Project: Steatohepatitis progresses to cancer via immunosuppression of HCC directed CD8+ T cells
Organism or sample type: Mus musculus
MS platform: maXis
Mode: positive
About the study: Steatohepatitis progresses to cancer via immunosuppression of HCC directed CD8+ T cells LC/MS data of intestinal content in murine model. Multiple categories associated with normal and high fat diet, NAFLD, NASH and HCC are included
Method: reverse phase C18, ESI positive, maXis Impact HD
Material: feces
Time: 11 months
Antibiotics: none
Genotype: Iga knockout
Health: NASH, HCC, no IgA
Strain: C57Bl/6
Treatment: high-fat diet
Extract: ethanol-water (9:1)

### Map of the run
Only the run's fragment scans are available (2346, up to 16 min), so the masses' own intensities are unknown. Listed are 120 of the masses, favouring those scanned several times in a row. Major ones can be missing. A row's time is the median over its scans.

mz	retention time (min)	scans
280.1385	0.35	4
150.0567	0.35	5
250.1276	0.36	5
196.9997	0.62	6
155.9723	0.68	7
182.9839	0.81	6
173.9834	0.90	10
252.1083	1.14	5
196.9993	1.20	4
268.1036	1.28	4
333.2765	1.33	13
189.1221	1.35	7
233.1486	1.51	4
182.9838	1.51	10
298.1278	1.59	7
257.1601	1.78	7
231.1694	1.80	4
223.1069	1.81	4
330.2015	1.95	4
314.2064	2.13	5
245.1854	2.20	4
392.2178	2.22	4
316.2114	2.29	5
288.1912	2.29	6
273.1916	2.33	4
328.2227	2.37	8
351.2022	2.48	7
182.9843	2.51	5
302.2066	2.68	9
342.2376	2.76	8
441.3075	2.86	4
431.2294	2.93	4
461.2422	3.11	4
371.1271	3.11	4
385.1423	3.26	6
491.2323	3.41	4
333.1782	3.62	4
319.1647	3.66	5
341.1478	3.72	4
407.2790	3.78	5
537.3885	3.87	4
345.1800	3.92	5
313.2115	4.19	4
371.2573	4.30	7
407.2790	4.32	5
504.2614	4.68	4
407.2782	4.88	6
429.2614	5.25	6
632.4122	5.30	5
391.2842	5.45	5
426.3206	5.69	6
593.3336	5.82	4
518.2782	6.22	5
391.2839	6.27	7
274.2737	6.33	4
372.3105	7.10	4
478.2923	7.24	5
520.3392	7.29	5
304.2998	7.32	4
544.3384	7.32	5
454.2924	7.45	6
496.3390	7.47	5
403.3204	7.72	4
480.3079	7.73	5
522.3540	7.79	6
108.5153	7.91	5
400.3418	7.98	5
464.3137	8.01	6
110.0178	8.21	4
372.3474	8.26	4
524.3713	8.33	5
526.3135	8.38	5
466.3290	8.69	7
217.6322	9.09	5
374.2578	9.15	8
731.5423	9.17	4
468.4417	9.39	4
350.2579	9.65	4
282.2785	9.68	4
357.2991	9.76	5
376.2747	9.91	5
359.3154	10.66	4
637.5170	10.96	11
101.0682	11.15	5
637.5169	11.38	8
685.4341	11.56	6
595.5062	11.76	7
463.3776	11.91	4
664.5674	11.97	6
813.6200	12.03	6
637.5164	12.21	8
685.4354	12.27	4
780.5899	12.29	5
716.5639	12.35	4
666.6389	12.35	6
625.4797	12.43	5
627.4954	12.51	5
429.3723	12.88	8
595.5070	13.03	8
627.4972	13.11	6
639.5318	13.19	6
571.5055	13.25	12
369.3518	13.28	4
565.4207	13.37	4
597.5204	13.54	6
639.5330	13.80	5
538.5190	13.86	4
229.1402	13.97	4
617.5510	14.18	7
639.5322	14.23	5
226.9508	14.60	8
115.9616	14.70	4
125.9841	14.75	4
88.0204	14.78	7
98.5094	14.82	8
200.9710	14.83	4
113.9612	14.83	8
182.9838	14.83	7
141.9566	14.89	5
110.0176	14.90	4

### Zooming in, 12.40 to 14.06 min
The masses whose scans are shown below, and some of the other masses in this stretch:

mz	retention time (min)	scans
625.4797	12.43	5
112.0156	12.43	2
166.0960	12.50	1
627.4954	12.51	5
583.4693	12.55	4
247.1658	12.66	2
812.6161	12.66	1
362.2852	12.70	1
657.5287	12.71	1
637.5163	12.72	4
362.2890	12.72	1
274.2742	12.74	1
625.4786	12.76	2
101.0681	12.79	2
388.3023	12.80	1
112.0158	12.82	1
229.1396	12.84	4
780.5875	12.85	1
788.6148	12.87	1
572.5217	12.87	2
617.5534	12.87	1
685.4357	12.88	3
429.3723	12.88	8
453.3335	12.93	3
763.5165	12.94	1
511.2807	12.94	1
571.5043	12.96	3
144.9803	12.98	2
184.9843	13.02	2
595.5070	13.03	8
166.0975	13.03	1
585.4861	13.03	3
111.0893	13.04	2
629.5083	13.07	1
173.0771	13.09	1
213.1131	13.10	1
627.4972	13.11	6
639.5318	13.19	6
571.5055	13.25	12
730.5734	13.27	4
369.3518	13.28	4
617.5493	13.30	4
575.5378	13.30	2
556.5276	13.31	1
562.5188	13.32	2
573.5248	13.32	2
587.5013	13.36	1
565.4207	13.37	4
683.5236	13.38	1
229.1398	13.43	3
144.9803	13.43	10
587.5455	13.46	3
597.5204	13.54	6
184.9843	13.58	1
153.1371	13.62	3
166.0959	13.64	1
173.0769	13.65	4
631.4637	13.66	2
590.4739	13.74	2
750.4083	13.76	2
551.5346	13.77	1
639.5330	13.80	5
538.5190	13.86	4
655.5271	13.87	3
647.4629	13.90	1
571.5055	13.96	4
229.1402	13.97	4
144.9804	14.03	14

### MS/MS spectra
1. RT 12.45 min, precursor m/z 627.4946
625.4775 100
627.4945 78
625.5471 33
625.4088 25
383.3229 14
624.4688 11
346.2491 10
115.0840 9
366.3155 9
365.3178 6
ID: Tentative composition C40H67O5+. This scan alone may not settle the call.

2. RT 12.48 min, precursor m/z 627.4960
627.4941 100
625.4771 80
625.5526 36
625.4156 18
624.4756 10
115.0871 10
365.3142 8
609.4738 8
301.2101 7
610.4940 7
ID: Tentative composition C40H67O5+. This scan alone may not settle the call.

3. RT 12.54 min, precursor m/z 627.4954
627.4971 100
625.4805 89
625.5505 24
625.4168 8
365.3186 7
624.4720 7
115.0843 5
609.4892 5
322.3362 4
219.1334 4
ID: Tentative composition C38H68NaO5+. This ion alone may not settle the call.

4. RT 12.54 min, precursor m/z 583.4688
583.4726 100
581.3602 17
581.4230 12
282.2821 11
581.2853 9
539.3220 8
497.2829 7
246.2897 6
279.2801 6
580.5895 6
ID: Tentative composition C36H64NaO4+. This ion alone may not settle the call.

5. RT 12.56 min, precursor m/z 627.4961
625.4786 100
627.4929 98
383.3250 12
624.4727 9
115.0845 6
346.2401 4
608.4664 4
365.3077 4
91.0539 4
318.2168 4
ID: Tentative composition C38H68NaO5+. This ion alone may not settle the call.

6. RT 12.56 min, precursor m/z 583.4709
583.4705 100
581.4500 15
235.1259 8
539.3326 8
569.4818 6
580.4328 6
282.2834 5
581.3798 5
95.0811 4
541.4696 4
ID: Tentative composition C36H64NaO4+. This ion alone may not settle the call.

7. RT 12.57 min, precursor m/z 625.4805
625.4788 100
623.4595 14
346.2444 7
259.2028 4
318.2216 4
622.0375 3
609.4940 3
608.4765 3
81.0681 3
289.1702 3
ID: Tentative composition C38H66NaO5+. This ion alone may not settle the call.

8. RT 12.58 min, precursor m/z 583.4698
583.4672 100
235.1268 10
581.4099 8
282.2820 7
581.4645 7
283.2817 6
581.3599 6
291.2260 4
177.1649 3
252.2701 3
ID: Tentative composition C36H64NaO4+. This ion alone may not settle the call.

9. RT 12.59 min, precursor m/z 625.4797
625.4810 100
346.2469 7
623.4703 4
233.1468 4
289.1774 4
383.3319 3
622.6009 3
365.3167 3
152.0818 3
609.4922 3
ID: The ion is C38H66NaO5+. This ion alone may not settle the call.

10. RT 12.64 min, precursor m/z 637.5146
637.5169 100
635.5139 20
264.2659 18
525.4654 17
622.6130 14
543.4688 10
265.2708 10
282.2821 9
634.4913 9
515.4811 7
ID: Tentative composition C40H70NaO4+. This ion alone may not settle the call.

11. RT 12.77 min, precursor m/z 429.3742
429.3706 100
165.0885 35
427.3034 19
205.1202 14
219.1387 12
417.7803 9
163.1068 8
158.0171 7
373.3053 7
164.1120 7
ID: The ion is C29H49O2+. This scan alone may not settle the call.

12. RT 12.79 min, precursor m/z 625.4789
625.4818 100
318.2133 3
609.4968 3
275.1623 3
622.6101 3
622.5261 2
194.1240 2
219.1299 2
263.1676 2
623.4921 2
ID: The ion is C38H66NaO5+. This ion alone may not settle the call.

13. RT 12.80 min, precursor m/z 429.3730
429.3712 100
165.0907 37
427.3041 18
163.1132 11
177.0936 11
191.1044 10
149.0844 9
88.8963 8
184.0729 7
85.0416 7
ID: Tentative composition C29H49O2+.

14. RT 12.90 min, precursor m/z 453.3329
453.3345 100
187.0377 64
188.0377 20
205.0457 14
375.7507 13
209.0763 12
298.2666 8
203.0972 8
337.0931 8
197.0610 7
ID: Tentative composition C30H45O3+. This scan alone may not settle the call.

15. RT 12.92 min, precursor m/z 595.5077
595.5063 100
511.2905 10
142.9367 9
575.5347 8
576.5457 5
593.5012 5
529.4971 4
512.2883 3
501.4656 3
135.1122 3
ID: Tentative composition C40H67O3+.

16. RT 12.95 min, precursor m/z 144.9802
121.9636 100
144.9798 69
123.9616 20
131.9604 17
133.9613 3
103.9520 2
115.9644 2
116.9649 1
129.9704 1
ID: Reads as inorganic or metal-containing ion. (p = 0.80)

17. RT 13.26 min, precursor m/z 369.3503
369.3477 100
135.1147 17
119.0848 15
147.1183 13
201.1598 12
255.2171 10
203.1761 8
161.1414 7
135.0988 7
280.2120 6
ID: Fragments with one fitting formula: 119.0848 C9H11+. No formula scored well. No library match.

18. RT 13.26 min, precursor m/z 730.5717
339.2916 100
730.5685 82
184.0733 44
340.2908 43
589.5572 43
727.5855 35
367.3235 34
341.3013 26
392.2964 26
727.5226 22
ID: No formula scored well. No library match.

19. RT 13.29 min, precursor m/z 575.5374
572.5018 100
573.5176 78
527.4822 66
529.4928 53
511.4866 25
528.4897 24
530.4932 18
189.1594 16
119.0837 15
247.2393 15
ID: No formula scored well. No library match.

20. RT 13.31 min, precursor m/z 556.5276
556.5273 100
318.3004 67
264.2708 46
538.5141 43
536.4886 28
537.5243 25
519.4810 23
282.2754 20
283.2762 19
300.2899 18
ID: Tentative composition C34H70NO4+.

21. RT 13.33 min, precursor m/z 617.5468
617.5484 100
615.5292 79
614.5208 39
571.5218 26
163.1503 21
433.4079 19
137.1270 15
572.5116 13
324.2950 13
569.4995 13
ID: Tentative composition C38H74NaO4+.

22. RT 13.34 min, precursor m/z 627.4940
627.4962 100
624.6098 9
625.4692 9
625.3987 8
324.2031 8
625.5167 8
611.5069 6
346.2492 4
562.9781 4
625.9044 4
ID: Tentative composition C40H67O5+. This scan alone may not settle the call.

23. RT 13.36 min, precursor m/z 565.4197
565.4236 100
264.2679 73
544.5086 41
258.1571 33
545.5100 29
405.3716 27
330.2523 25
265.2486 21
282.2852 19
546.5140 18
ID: Tentative composition C32H57N2O6+. (p = 0.58).
Candidates for C32H56N2O6 [M+H]+, with the chance of each: CCCCCCCCCCCCCCC(O)C(O)C(CO)NC(=O)C(Cc1ccccc1)NC(=O)OC(C)(C)C (0.21); not listed (0.79)
Peaks: m/z 264.2679 C18H34N+; m/z 405.3716 C27H49O2+; m/z 565.4236 C32H57N2O6+ precursor

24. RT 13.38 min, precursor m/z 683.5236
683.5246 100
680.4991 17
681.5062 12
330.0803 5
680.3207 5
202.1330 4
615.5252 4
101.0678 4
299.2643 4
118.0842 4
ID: Tentative composition C43H71O6+. This scan alone may not settle the call.

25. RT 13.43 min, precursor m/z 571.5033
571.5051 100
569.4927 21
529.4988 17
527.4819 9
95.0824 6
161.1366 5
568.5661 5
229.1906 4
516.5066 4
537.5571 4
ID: Tentative composition C33H67N2O5+. This ion alone may not settle the call.

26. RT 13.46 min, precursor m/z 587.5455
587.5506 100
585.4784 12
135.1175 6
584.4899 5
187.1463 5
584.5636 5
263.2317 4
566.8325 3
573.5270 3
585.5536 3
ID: Tentative composition C36H72N2NaO2+. This ion alone may not settle the call.

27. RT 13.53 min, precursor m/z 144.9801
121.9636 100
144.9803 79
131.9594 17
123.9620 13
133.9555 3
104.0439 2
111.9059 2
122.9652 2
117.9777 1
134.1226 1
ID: Reads as inorganic or metal-containing ion. (p = 0.80)

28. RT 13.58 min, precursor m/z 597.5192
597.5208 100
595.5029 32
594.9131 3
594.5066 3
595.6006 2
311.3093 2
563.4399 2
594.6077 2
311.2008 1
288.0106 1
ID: Tentative formulas, best first: C35H69N2O5+, score 0.13. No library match.

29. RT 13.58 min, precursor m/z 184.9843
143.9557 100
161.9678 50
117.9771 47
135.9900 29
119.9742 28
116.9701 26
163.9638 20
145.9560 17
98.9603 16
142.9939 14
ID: Reads as inorganic or metal-containing ion. (p = 0.80)

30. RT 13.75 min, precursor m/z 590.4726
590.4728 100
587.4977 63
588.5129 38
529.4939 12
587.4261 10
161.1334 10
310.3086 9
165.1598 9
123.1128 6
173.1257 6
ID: Tentative composition C34H65NNaO5+. This scan alone may not settle the call.

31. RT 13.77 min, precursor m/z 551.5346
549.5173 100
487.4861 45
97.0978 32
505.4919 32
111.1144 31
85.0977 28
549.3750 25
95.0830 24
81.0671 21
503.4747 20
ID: Losses from the precursor: C2H6O to 505.4919. No formula scored well. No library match.

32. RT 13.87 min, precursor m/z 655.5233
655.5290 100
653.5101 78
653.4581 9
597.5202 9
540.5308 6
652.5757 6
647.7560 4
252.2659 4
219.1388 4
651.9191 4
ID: Reads as inorganic or metal-containing ion. This scan alone may not settle the call. (p = 0.77)

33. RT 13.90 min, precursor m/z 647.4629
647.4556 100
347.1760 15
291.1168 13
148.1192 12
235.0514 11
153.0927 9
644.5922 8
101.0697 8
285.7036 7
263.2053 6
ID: No formula scored well. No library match.

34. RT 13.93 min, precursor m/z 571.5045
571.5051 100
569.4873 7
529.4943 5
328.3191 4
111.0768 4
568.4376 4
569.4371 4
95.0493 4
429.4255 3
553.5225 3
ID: Losses from the precursor: C2H2O to 529.4943. Fragments with one fitting formula: 95.0493 C6H7O+. Tentative formulas, best first: C33H67N2O5+, score 0.12. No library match.

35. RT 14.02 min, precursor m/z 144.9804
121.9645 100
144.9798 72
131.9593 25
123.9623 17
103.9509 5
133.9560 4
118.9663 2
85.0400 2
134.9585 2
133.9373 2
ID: Reads as inorganic or metal-containing ion. (p = 0.80)

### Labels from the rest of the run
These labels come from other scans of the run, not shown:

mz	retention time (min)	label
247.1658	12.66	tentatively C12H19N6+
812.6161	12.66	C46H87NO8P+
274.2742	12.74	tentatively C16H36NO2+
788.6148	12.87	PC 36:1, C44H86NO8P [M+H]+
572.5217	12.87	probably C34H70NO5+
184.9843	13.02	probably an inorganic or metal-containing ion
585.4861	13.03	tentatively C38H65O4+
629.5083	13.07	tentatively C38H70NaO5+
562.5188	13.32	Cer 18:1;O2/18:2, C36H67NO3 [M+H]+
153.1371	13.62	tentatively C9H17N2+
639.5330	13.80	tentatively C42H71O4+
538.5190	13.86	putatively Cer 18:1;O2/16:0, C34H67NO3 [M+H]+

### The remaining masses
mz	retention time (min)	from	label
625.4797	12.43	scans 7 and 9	tentatively C38H66NaO5+
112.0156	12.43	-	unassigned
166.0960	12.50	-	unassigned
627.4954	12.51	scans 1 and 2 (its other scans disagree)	tentatively C40H67O5+
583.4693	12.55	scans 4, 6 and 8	tentatively C36H64NaO4+
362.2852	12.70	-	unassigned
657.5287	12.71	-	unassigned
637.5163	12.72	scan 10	tentatively C40H70NaO4+
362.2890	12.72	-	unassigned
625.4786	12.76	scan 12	probably C38H66NaO5+
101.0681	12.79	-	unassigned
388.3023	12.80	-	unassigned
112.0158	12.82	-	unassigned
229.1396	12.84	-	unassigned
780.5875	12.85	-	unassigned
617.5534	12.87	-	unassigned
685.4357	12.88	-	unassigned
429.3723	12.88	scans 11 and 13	probably C29H49O2+
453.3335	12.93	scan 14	tentatively C30H45O3+
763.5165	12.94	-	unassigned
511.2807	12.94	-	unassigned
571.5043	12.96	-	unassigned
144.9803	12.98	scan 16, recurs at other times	probably an inorganic or metal-containing ion (perhaps background, or a peak's tail)
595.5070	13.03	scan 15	tentatively C40H67O3+
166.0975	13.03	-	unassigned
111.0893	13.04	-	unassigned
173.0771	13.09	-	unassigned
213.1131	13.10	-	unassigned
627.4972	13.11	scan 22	tentatively C40H67O5+
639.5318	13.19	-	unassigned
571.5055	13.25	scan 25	tentatively C33H67N2O5+
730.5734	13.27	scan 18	unassigned
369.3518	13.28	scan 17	unassigned
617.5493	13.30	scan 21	tentatively C38H74NaO4+
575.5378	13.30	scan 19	unassigned
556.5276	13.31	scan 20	tentatively C34H70NO4+
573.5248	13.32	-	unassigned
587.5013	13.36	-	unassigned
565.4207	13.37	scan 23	tentatively C32H57N2O6+
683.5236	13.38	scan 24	tentatively C43H71O6+
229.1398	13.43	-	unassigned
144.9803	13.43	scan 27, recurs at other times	probably an inorganic or metal-containing ion (perhaps background, or a peak's tail)
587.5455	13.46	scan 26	tentatively C36H72N2NaO2+
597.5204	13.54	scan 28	unassigned
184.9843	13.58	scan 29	probably an inorganic or metal-containing ion
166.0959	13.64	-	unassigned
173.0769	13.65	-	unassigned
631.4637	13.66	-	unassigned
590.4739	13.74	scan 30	tentatively C34H65NNaO5+
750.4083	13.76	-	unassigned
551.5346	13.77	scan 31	unassigned
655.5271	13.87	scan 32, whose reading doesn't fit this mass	unassigned
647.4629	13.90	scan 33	unassigned
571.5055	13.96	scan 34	unassigned
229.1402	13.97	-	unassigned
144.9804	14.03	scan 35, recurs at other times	probably an inorganic or metal-containing ion (perhaps background, or a peak's tail)